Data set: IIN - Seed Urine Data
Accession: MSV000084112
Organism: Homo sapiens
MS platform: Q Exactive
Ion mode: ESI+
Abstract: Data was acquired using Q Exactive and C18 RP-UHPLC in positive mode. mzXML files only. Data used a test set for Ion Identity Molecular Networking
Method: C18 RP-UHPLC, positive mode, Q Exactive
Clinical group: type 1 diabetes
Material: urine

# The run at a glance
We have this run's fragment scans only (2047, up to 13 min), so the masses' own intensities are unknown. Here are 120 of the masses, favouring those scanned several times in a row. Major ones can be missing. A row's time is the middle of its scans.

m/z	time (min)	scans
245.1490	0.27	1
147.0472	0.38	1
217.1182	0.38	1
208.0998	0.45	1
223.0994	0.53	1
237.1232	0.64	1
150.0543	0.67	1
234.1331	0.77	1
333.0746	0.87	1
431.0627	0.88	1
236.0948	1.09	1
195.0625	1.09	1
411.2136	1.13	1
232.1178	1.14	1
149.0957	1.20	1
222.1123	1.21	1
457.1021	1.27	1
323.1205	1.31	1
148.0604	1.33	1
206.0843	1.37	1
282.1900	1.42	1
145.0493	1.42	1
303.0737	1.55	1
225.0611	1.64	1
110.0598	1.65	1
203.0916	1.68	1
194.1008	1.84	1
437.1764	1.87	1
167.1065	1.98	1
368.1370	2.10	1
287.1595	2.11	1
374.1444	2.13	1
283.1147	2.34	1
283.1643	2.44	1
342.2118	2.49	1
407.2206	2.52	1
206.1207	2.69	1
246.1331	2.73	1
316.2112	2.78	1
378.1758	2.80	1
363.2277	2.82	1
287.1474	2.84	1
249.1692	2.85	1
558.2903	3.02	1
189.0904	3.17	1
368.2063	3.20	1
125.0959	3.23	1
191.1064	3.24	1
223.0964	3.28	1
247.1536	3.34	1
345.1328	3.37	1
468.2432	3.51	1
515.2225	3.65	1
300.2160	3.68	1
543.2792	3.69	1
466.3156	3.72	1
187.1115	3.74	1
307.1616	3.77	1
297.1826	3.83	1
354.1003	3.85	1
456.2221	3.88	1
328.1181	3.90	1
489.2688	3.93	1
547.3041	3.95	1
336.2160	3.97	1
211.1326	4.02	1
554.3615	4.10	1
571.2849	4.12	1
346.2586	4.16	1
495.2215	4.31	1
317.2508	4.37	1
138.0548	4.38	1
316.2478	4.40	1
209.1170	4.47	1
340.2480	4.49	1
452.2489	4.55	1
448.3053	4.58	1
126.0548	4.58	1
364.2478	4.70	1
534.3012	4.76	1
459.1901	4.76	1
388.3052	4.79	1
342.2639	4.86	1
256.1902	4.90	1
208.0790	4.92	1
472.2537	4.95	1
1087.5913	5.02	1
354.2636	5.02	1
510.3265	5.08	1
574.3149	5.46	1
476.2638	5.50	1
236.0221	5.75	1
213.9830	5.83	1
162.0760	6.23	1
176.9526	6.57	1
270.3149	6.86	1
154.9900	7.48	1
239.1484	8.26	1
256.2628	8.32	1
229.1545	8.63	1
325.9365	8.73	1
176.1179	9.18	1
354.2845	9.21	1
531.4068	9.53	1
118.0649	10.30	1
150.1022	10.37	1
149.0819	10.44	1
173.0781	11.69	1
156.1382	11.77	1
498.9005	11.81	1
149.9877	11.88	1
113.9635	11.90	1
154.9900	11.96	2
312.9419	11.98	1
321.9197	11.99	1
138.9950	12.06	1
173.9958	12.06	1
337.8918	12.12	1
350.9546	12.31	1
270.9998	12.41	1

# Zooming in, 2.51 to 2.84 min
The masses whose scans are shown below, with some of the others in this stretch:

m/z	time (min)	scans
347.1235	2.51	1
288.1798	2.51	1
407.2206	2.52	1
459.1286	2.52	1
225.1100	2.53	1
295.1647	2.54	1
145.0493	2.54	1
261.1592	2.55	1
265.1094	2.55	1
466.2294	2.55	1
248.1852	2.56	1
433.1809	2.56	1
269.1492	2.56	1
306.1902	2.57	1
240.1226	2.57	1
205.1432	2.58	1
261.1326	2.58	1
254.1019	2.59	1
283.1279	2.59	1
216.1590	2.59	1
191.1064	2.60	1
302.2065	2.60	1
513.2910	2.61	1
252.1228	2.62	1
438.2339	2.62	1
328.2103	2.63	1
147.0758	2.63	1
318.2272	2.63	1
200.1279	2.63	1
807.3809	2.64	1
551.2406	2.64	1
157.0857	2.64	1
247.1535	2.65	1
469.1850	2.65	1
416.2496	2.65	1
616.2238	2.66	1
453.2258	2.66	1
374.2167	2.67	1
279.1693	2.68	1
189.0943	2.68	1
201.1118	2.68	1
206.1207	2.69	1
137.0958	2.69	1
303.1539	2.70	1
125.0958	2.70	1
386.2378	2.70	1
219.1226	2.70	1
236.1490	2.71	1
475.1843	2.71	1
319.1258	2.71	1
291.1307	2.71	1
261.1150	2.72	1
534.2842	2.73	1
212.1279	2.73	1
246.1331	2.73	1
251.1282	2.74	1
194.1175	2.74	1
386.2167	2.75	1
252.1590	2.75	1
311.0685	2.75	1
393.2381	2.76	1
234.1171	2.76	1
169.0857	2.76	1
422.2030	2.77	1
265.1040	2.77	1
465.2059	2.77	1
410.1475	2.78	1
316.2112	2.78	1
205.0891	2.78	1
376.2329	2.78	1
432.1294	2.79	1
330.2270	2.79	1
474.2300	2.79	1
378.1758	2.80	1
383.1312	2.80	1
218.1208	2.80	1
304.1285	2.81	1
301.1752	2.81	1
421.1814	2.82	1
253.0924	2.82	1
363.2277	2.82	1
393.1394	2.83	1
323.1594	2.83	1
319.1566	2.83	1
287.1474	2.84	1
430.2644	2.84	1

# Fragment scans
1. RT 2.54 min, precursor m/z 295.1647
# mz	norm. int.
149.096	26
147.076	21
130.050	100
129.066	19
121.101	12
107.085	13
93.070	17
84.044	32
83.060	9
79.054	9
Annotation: Likely formula C15H22N2O4 ([M+H]+, ion C15H23N2O4+). Estimated probability 0.94. Class: Carboxylic acids and derivatives.
Fragment ions: 79.054 C6H7+; 83.060 C4H7N2+; 84.044 C4H6NO+; 93.070 C7H9+; 107.085 C8H11+; 121.101 C9H13+; 129.066 C5H9N2O2+; 130.050 C5H8NO3+; 147.076 C5H11N2O3+; 149.096 C10H13O+

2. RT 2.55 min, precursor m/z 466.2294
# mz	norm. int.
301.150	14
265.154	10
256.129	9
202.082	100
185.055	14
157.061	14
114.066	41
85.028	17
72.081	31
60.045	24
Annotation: Likely formula C21H31N5O7 ([M+H]+, ion C21H32N5O7+). Estimated probability 0.97. Class: Polypeptides.
Structure candidates for C21H31N5O7 [M+H]+, most likely first: CC(C)C(NC(=O)C(CC(N)=O)NC(=O)C(N)CO)C(=O)NC(Cc1ccccc1)C(=O)O (in silico) (0.22); none of these (0.78)
Fragment ions: 60.045 C2H6NO+; 72.081 C4H10N+; 85.028 C4H5O2+; 114.066 C4H8N3O+; 157.061 C6H9N2O3+; 185.055 C7H9N2O4+; 202.082 C7H12N3O4+; 256.129 C11H18N3O4+; 265.154 C14H21N2O3+; 301.150 C12H21N4O5+

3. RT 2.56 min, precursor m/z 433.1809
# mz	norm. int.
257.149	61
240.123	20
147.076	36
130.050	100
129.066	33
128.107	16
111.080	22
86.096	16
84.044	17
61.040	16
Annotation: Likely formula C18H28N2O10 ([M+H]+, ion C18H29N2O10+). Estimated probability 0.94. Class: Carboxylic acids and derivatives.
Fragment ions: 84.044 C4H6NO+; 86.096 C5H12N+; 111.080 C7H11O+; 128.107 C7H14NO+; 129.066 C5H9N2O2+; 130.050 C5H8NO3+; 147.076 C5H11N2O3+; 240.123 C12H18NO4+; 257.149 C12H21N2O4+

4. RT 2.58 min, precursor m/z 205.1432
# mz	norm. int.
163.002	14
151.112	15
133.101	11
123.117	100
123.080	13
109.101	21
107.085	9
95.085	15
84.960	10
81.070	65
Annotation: Likely formula C10H20O4 ([M+H]+, ion C10H21O4+). Estimated probability 0.98.
Fragment ions: 81.070 C6H9+; 95.085 C7H11+; 107.085 C8H11+; 109.101 C8H13+; 123.080 C8H11O+; 123.117 C9H15+; 133.101 C10H13+; 151.112 C10H15O+

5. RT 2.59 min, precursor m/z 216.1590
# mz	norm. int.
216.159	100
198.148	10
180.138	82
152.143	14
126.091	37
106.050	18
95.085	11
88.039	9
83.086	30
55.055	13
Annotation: Composition C11H22NO3+; not identified further. Estimated probability 1.00.
Fragment ions: 55.055 C4H7+; 83.086 C6H11+; 88.039 C3H6NO2+; 95.085 C7H11+; 106.050 C3H8NO3+; 126.091 C7H12NO+; 152.143 C10H18N+; 180.138 C11H18NO+; 198.148 C11H20NO2+; 216.159 C11H22NO3+ (precursor)

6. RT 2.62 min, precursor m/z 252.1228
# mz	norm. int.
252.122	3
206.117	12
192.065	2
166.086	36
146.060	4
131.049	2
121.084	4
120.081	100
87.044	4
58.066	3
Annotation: Likely formula C13H17NO4 ([M+H]+, ion C13H18NO4+). Estimated probability 0.99. Class: Carboxylic acids and derivatives.
Fragment ions: 87.044 C4H7O2+; 120.081 C8H10N+; 146.060 C9H8NO+; 166.086 C9H12NO2+; 206.117 C12H16NO2+; 252.122 C13H18NO4+ (precursor)

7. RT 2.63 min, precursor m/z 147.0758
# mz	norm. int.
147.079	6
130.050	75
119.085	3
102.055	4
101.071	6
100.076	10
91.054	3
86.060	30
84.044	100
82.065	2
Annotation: Neutral formula C5H10N2O3 ([M+H]+); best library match Glutamine, SMILES OC(=N)CCC(N)C(=O)O.
Fragment ions: 84.044 C4H6NO+; 101.071 C4H9N2O+; 102.055 C4H8NO2+; 130.050 C5H8NO3+

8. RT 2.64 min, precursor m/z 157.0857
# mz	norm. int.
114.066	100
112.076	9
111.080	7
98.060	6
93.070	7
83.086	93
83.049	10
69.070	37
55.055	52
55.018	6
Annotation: Composition C8H13O3+; not identified further. Estimated probability 1.00.
Fragment ions: 55.018 C3H3O+; 55.055 C4H7+; 69.070 C5H9+; 83.049 C5H7O+; 83.086 C6H11+; 93.070 C7H9+; 111.080 C7H11O+

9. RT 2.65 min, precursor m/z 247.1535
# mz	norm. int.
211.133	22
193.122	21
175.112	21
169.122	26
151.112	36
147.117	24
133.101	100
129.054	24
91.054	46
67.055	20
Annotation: Composition C12H23O5+; not identified further. Estimated probability 0.93.
Fragment ions: 67.055 C5H7+; 91.054 C7H7+; 129.054 C6H9O3+; 133.101 C10H13+; 147.117 C11H15+; 151.112 C10H15O+; 169.122 C10H17O2+; 175.112 C12H15O+; 193.122 C12H17O2+; 211.133 C12H19O3+

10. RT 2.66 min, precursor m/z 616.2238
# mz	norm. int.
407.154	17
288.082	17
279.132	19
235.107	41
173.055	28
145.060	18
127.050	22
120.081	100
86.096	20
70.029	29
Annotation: Likely formula C28H33N5O11 ([M+H]+, ion C28H34N5O11+). Estimated probability 0.98. Class: Polypeptides.
Structure candidates for C28H33N5O11 [M+H]+, most likely first: NC(CC(=O)O)C(=O)NCC(=O)NC(CC(=O)O)C(=O)NC(Cc1ccccc1)C(=O)NC(Cc1ccc(O)cc1)C(=O)O (in silico) (0.21); none of these (0.79)
Fragment ions: 70.029 C3H4NO+; 86.096 C5H12N+; 120.081 C8H10N+; 127.050 C5H7N2O2+; 145.060 C5H9N2O3+; 173.055 C6H9N2O4+; 235.107 C12H15N2O3+; 407.154 C17H27O11+

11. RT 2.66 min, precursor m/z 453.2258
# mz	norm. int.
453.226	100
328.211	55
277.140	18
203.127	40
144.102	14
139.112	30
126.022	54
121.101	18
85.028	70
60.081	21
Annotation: Likely formula C19H36N2O8S ([M+H]+, ion C19H37N2O8S+). Estimated probability 0.96. Class: Fatty Acyls.
Structure candidates for C19H36N2O8S [M+H]+, most likely first: C[N+](C)(C)CC(CC(=O)[O-])OC(=O)CCCCCCCCC(=O)NCCS(=O)(=O)O (in silico) (0.11); CCCCCCCC(C(=O)NCCS(=O)(=O)O)C(=O)OC(CC(=O)[O-])C[N+](C)(C)C (in silico) (0.04); none of these (0.85)
Fragment ions: 60.081 C3H10N+; 85.028 C4H5O2+; 121.101 C9H13+; 126.022 C2H8NO3S+; 139.112 C9H15O+; 144.102 C7H14NO2+; 203.127 C10H19O4+; 277.140 C11H21N2O6+; 328.211 C17H30NO5+; 453.226 C19H37N2O8S+ (precursor)

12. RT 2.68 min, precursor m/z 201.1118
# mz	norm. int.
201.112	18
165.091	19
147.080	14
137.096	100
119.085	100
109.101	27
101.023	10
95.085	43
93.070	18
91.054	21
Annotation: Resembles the [M+H]+ spectrum of Azelaic acid (O=C(O)CCCCCCCC(=O)O, m/z 189.1121); the precursor differs by +C. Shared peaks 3, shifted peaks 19. So [M+H]+ of C10H16O4. The link is tentative.
Fragment ions: 91.054 C7H7+; 93.070 C7H9+; 95.085 C7H11+; 109.101 C8H13+; 119.085 C9H11+; 137.096 C9H13O+; 147.080 C10H11O+; 165.091 C10H13O2+; 201.112 C10H17O4+ (precursor)

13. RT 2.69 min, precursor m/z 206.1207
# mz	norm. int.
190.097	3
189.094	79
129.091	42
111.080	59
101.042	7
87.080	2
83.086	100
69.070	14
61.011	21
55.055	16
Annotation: Tentative composition C9H20NO2S+. Estimated probability 0.63.
Fragment ions: 55.055 C4H7+; 61.011 C2H5S+; 69.070 C5H9+; 83.086 C6H11+; 101.042 C5H9S+; 111.080 C7H11O+; 129.091 C7H13O2+; 189.094 C9H17O2S+

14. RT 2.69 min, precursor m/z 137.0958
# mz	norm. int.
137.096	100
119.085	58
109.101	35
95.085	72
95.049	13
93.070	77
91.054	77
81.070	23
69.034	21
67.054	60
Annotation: Composition C9H13O+; not identified further. May be an in-source fragment. Estimated probability 0.99.
Fragment ions: 67.054 C5H7+; 69.034 C4H5O+; 81.070 C6H9+; 91.054 C7H7+; 93.070 C7H9+; 95.049 C6H7O+; 95.085 C7H11+; 109.101 C8H13+; 119.085 C9H11+; 137.096 C9H13O+ (precursor)

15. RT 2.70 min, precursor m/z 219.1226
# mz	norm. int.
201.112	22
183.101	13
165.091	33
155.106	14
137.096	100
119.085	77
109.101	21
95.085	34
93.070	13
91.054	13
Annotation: [M+H]+ of C10H18O5; a weak lead is 4-hydroxydecanedioic acid, O=C(O)CCCCCC(O)CCC(=O)O or something close to it. Estimated probability 0.69. Class: Hydroxy acids and derivatives.
Fragment ions: 91.054 C7H7+; 93.070 C7H9+; 95.085 C7H11+; 109.101 C8H13+; 119.085 C9H11+; 137.096 C9H13O+; 155.106 C9H15O2+; 165.091 C10H13O2+; 183.101 C10H15O3+; 201.112 C10H17O4+

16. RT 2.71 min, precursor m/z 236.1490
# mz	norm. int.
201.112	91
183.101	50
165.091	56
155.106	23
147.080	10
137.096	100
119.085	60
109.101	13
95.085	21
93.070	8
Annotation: Comes out with scan 15, and together they fit one molecule, C10H18O5, as [M+H]+ there and [M+NH4]+ here. The ion is then C10H22NO5+.
Structure candidates for C10H18O5 [M+NH4]+, most likely first: Hydroxysebacic acid, O=C(O)CCCCCCC(O)CC(=O)O (0.20); 4-hydroxydecanedioic acid, O=C(O)CCCCCC(O)CCC(=O)O (0.04); none of these (0.76)
Fragment ions: 93.070 C7H9+; 95.085 C7H11+; 109.101 C8H13+; 119.085 C9H11+; 137.096 C9H13O+; 147.080 C10H11O+; 155.106 C9H15O2+; 165.091 C10H13O2+; 183.101 C10H15O3+; 201.112 C10H17O4+

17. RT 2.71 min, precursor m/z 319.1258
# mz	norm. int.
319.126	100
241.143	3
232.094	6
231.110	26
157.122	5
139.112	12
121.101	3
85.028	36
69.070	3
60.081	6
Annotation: Likely formula C14H20N2O5 ([M+Na]+, ion C14H20N2NaO5+). Estimated probability 0.88. Class: Carboxylic acids and derivatives. Another ion of the same compound would help confirm this.
Fragment ions: 60.081 C3H10N+; 69.070 C5H9+; 85.028 C4H5O2+; 121.101 C9H13+; 139.112 C9H15O+; 157.122 C9H17O2+; 231.110 C11H16N2NaO2+; 232.094 C11H15NNaO3+; 319.126 C14H20N2NaO5+ (precursor)

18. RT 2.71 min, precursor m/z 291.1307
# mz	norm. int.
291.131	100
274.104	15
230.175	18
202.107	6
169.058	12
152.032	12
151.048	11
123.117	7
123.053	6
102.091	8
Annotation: Likely formula C13H20N2O4 ([M+Na]+, ion C13H20N2NaO4+). Estimated probability 0.91. Class: Carboxylic acids and derivatives.
Fragment ions: 102.091 C5H12NO+; 123.053 C4H8N2NaO+; 123.117 C9H15+; 151.048 C5H8N2NaO2+; 152.032 C5H7NNaO3+; 169.058 C5H10N2NaO3+; 202.107 C9H16NO4+; 274.104 C13H17NNaO4+; 291.131 C13H20N2NaO4+ (precursor)

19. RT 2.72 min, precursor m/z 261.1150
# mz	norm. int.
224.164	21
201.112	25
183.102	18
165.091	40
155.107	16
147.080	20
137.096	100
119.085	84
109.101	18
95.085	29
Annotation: Composition C12H21O4S+; not identified further. Another ion of the same compound would help confirm this. Estimated probability 0.94.
Fragment ions: 95.085 C7H11+; 109.101 C8H13+; 119.085 C9H11+; 137.096 C9H13O+; 147.080 C10H11O+; 155.107 C9H15O2+; 165.091 C10H13O2+; 183.102 C10H15O3+; 201.112 C10H17O4+

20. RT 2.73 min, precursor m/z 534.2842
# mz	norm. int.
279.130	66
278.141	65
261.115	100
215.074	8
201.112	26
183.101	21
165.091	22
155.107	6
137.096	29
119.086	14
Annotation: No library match. No formula scored well. Fragments with one fitting formula: 155.107 C9H15O2+, 137.096 C9H13O+, 119.086 C9H11+.

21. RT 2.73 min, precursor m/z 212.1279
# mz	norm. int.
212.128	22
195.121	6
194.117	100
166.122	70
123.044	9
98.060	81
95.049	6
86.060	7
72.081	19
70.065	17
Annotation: Likely formula C11H17NO3 ([M+H]+, ion C11H18NO3+). Estimated probability 0.97.
Fragment ions: 70.065 C4H8N+; 72.081 C4H10N+; 86.060 C4H8NO+; 95.049 C6H7O+; 98.060 C5H8NO+; 123.044 C7H7O2+; 166.122 C10H16NO+; 194.117 C11H16NO2+; 212.128 C11H18NO3+ (precursor)

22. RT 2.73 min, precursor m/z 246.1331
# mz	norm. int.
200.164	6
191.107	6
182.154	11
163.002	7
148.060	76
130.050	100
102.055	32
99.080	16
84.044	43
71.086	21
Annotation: [M+H]+ of C11H19NO5; best candidate, uncertain: Glu-C6:0, CCCCCC(=O)NC(CCC(=O)O)C(=O)O. Estimated probability 0.56.
Structure candidates for C11H19NO5 [M+H]+, most likely first: Glu-C6:0, CCCCCC(=O)NC(CCC(=O)O)C(=O)O (0.56); none of these (0.44)
Fragment ions: 71.086 C5H11+; 84.044 C4H6NO+; 99.080 C6H11O+; 102.055 C4H8NO2+; 130.050 C5H8NO3+; 148.060 C5H10NO4+

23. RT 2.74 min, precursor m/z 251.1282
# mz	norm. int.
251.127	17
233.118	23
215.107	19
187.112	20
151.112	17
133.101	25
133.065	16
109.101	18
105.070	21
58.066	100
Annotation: Tentative composition C14H19O4+. Estimated probability 0.61.
Fragment ions: 105.070 C8H9+; 109.101 C8H13+; 133.065 C9H9O+; 133.101 C10H13+; 151.112 C10H15O+; 187.112 C13H15O+; 215.107 C14H15O2+; 251.127 C14H19O4+ (precursor)

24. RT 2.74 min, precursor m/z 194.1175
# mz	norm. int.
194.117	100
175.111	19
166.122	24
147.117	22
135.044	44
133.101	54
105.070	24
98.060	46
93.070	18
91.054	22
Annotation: Tentative composition C11H16NO2+. Estimated probability 0.89.
Fragment ions: 91.054 C7H7+; 93.070 C7H9+; 98.060 C5H8NO+; 105.070 C8H9+; 133.101 C10H13+; 135.044 C8H7O2+; 166.122 C10H16NO+; 194.117 C11H16NO2+ (precursor)

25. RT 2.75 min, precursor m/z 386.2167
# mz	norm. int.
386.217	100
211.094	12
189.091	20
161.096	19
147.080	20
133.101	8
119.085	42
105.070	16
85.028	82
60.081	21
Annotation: Likely formula C19H31NO7 ([M+H]+, ion C19H32NO7+). Estimated probability 0.87. Class: Fatty Acyls.
Fragment ions: 60.081 C3H10N+; 85.028 C4H5O2+; 105.070 C8H9+; 119.085 C9H11+; 133.101 C10H13+; 147.080 C10H11O+; 161.096 C11H13O+; 189.091 C12H13O2+; 386.217 C19H32NO7+ (precursor)

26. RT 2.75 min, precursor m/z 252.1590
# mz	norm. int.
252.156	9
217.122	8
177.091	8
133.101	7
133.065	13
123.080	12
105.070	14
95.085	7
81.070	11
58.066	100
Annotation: Composition C14H22NO3+; not identified further. Estimated probability 1.00.
Fragment ions: 81.070 C6H9+; 95.085 C7H11+; 105.070 C8H9+; 123.080 C8H11O+; 133.065 C9H9O+; 133.101 C10H13+; 177.091 C11H13O2+; 217.122 C14H17O2+

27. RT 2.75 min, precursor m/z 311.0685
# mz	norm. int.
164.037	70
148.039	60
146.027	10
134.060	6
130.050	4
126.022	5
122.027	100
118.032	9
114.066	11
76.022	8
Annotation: Likely formula C13H14N2O5S ([M+H]+, ion C13H15N2O5S+). Estimated probability 0.97. Class: Carboxylic acids and derivatives.
Fragment ions: 76.022 C2H6NS+; 118.032 C4H8NOS+; 122.027 C3H8NO2S+; 126.022 C2H8NO3S+; 134.060 C8H8NO+; 146.027 C5H8NO2S+; 148.039 C8H6NO2+; 164.037 C5H10NO3S+

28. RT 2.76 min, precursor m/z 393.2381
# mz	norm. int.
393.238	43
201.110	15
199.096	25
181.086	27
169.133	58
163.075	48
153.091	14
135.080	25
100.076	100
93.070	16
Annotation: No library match. Ranked ion formulas (unconfirmed): C21H33N2O5+, score 0.55. Top candidate: [M+H]+ of C21H32N2O5. Under C21H33N2O5+: assigned ions: 199.096 C10H15O4+, 181.086 C10H13O3+, 169.133 C9H17N2O+, 163.075 C10H11O2+, 153.091 C9H13O2+, 135.080 C9H11O+, 100.076 C5H10NO+, 93.070 C7H9+.

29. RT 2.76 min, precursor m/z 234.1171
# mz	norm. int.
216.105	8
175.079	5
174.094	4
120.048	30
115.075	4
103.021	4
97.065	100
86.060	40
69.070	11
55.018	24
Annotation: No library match. No formula scored well. Fragments with one fitting formula: 97.065 C6H9O+, 86.060 C4H8NO+, 69.070 C5H9+, 55.018 C3H3O+.

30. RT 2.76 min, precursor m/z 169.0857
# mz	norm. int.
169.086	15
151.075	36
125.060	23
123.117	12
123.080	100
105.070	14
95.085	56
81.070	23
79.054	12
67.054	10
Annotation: Composition C9H13O3+; not identified further. Estimated probability 0.99.
Fragment ions: 67.054 C5H7+; 79.054 C6H7+; 81.070 C6H9+; 95.085 C7H11+; 105.070 C8H9+; 123.080 C8H11O+; 125.060 C7H9O2+; 151.075 C9H11O2+; 169.086 C9H13O3+ (precursor)

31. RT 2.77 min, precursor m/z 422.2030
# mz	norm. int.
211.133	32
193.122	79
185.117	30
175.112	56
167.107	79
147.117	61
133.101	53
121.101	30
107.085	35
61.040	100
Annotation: Tentative composition C18H32NO10+. A better scan would help confirm this. Estimated probability 0.67.
Fragment ions: 107.085 C8H11+; 121.101 C9H13+; 133.101 C10H13+; 147.117 C11H15+; 167.107 C10H15O2+; 175.112 C12H15O+; 185.117 C10H17O3+; 193.122 C12H17O2+; 211.133 C12H19O3+

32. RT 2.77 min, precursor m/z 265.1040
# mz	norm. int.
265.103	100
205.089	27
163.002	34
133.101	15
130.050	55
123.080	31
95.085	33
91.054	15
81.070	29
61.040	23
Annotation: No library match. No formula scored well. Fragments with one fitting formula: 133.101 C10H13+, 130.050 C5H8NO3+, 123.080 C8H11O+, 95.085 C7H11+, 91.054 C7H7+, 81.070 C6H9+.

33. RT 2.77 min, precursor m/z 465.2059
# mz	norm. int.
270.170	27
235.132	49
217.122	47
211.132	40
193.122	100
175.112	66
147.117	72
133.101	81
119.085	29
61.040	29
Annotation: Tentative composition C19H33N2O11+. Another ion of the same compound would help confirm this. Estimated probability 0.51.
Fragment ions: 119.085 C9H11+; 133.101 C10H13+; 147.117 C11H15+; 175.112 C12H15O+; 193.122 C12H17O2+; 211.132 C12H19O3+; 217.122 C14H17O2+; 235.132 C14H19O3+; 270.170 C14H24NO4+

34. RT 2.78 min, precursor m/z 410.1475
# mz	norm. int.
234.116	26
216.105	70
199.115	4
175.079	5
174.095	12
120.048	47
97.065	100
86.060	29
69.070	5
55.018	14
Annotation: Likely formula C16H27NO9S ([M+H]+, ion C16H28NO9S+). Estimated probability 0.95. Class: Fatty Acyls.
Fragment ions: 55.018 C3H3O+; 69.070 C5H9+; 86.060 C4H8NO+; 97.065 C6H9O+; 120.048 C4H10NOS+; 174.095 C8H16NOS+; 175.079 C8H15O2S+; 199.115 C11H19OS+; 216.105 C10H18NO2S+; 234.116 C10H20NO3S+

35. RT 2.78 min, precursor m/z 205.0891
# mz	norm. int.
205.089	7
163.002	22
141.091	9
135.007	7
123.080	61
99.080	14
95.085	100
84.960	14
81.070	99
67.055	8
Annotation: Tentative composition C9H17O3S+. Estimated probability 0.51.
Fragment ions: 67.055 C5H7+; 81.070 C6H9+; 95.085 C7H11+; 99.080 C6H11O+; 123.080 C8H11O+; 141.091 C8H13O2+; 205.089 C9H17O3S+ (precursor)

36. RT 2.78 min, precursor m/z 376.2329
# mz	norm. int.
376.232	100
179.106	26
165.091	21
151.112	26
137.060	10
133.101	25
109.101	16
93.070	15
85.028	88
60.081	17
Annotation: Tentatively the lipid CAR 11:1;O3 (C18H33NO7, [M+H]+). Estimated probability 0.53.
Fragment ions: 60.081 C3H10N+; 85.028 C4H5O2+; 93.070 C7H9+; 109.101 C8H13+; 133.101 C10H13+; 137.060 C8H9O2+; 151.112 C10H15O+; 165.091 C10H13O2+; 179.106 C11H15O2+; 376.232 C18H34NO7+ (precursor)

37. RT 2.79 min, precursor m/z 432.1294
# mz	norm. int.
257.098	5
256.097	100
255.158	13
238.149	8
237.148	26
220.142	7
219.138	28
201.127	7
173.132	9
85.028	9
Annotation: Appears at about the same time as scan 34, and the two masses fit one molecule, C16H27NO9S, as [M+H]+ there and [M+Na]+ here. Going by this scan only: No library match. No formula scored well. Losses from the precursor: C6H8O6 to 256.097. Fragments with one fitting formula: 173.132 C13H17+, 85.028 C4H5O2+.

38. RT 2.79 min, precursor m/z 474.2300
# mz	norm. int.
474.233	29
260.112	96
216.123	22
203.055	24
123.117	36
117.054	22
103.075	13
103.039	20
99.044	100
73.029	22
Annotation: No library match. Ranked ion formulas (unconfirmed): C20H37NNaO10+, score 0.11. Fragments with one fitting formula: 123.117 C9H15+, 117.054 C5H9O3+, 103.075 C5H11O2+, 103.039 C4H7O3+, 99.044 C5H7O2+, 73.029 C3H5O2+.

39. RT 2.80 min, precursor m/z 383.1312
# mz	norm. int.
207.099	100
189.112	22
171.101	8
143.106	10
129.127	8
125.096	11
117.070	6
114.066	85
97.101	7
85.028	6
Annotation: Likely formula C16H24O9 ([M+Na]+, ion C16H24NaO9+). Estimated probability 0.74.
Fragment ions: 85.028 C4H5O2+; 97.101 C7H13+; 117.070 C9H9+; 125.096 C8H13O+; 129.127 C8H17O+; 143.106 C8H15O2+; 171.101 C9H15O3+; 189.112 C9H17O4+; 207.099 C10H16NaO3+

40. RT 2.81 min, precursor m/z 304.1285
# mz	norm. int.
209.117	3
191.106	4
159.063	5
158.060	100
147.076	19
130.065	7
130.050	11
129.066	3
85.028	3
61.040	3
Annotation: Likely formula C15H17N3O4 ([M+H]+, ion C15H18N3O4+). Estimated probability 0.86.
Fragment ions: 130.050 C5H8NO3+; 130.065 C9H8N+; 147.076 C5H11N2O3+; 158.060 C10H8NO+; 191.106 C12H15O2+

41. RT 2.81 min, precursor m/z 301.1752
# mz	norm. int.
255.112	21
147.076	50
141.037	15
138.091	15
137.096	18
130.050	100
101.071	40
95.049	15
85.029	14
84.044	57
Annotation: Likely formula C14H24N2O5 ([M+H]+, ion C14H25N2O5+). Estimated probability 0.93. Class: Carboxylic acids and derivatives.
Fragment ions: 84.044 C4H6NO+; 85.029 C4H5O2+; 95.049 C6H7O+; 101.071 C4H9N2O+; 130.050 C5H8NO3+; 137.096 C9H13O+; 138.091 C8H12NO+; 147.076 C5H11N2O3+

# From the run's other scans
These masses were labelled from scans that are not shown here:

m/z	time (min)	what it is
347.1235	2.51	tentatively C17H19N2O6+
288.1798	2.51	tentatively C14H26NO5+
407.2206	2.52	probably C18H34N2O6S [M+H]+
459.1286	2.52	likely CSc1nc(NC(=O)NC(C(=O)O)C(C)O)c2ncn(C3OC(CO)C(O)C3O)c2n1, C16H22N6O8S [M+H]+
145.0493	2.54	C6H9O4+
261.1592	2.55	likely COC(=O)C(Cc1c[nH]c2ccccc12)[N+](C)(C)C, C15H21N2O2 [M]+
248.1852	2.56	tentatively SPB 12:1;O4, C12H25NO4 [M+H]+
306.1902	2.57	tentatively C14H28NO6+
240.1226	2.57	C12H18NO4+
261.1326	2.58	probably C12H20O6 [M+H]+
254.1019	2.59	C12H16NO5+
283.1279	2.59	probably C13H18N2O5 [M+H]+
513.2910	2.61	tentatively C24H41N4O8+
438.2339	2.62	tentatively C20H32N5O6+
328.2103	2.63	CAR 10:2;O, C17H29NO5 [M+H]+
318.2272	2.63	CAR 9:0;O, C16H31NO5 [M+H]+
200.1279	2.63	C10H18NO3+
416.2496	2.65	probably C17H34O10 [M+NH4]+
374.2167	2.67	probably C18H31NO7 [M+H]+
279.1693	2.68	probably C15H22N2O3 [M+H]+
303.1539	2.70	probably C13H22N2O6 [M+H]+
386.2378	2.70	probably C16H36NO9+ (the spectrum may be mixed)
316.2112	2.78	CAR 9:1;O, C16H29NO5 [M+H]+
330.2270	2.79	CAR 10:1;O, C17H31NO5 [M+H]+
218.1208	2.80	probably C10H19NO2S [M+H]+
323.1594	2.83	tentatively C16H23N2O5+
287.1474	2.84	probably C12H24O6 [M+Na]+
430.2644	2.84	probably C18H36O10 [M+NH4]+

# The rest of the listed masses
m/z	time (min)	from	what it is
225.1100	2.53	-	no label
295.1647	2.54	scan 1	probably C15H22N2O4 [M+H]+
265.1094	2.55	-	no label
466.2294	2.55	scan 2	probably C21H31N5O7 [M+H]+
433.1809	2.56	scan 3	probably C18H28N2O10 [M+H]+
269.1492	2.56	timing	probably [M+NH4]+ of the molecule that gives 252.1228 (C13H17NO4)
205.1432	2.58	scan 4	probably C10H20O4 [M+H]+
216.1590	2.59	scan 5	C11H22NO3+
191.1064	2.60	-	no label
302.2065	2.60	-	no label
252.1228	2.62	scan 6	probably C13H17NO4 [M+H]+
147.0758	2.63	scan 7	putatively Glutamine, C5H10N2O3 [M+H]+
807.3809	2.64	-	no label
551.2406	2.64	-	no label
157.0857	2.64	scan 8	C8H13O3+
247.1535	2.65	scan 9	C12H23O5+
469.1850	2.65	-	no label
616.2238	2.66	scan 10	probably C28H33N5O11 [M+H]+
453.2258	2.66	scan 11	probably C19H36N2O8S [M+H]+
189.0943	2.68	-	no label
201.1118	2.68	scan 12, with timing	probably [M+H-H2O]+ of the molecule that gives 219.1226 (tentatively 4-hydroxydecanedioic acid or an isomer)
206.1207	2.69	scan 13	tentatively C9H20NO2S+
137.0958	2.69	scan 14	C9H13O+
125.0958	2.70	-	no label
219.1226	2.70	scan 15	tentatively 4-hydroxydecanedioic acid or an isomer, C10H18O5 [M+H]+
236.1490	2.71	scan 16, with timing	probably [M+NH4]+ of the molecule that gives 219.1226 (tentatively 4-hydroxydecanedioic acid or an isomer)
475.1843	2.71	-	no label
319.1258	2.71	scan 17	probably C14H20N2O5 [M+Na]+
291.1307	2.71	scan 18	probably C13H20N2O4 [M+Na]+
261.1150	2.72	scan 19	probably C12H21O4S+
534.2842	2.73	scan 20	no label
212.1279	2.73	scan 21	probably C11H17NO3 [M+H]+
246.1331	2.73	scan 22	tentatively Glu-C6:0, C11H19NO5 [M+H]+
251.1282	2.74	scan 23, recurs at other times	tentatively C14H19O4+ (perhaps background, or a peak's tail)
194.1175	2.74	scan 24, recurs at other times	tentatively C11H16NO2+ (perhaps background, or a peak's tail)
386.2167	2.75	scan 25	probably C19H31NO7 [M+H]+
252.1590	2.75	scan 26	C14H22NO3+
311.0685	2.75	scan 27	probably C13H14N2O5S [M+H]+
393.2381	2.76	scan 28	no label
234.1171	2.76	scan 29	no label
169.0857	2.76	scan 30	C9H13O3+
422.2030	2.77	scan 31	tentatively C18H32NO10+
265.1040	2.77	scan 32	no label
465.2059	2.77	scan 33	tentatively C19H33N2O11+
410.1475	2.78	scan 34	probably C16H27NO9S [M+H]+
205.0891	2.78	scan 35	tentatively C9H17O3S+
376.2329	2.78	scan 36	tentatively CAR 11:1;O3, C18H33NO7 [M+H]+
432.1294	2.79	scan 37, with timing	probably [M+Na]+ of the molecule that gives 410.1475 (C16H27NO9S)
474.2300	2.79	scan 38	no label
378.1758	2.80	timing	probably [M+NH4]+ of the molecule that gives 383.1312 (C16H24O9)
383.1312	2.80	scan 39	probably C16H24O9 [M+Na]+
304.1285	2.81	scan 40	probably C15H17N3O4 [M+H]+
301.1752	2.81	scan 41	probably C14H24N2O5 [M+H]+
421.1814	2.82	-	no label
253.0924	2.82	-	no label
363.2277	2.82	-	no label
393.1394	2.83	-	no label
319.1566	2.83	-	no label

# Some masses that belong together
- At 2.62 min, 2 masses probably come from one molecule, C13H17NO4: 252.1228 [M+H]+ and 269.1492 [M+NH4]+.
- At 2.70 min, 3 masses probably come from one molecule, tentatively 4-hydroxydecanedioic acid or an isomer (C10H18O5): 219.1226 [M+H]+, 236.1490 [M+NH4]+ and 201.1118 [M+H-H2O]+.
- At 2.78 min, 2 masses probably come from one molecule, C16H27NO9S: 410.1475 [M+H]+ and 432.1294 [M+Na]+.
- At 2.80 min, 2 masses probably come from one molecule, C16H24O9: 383.1312 [M+Na]+ and 378.1758 [M+NH4]+.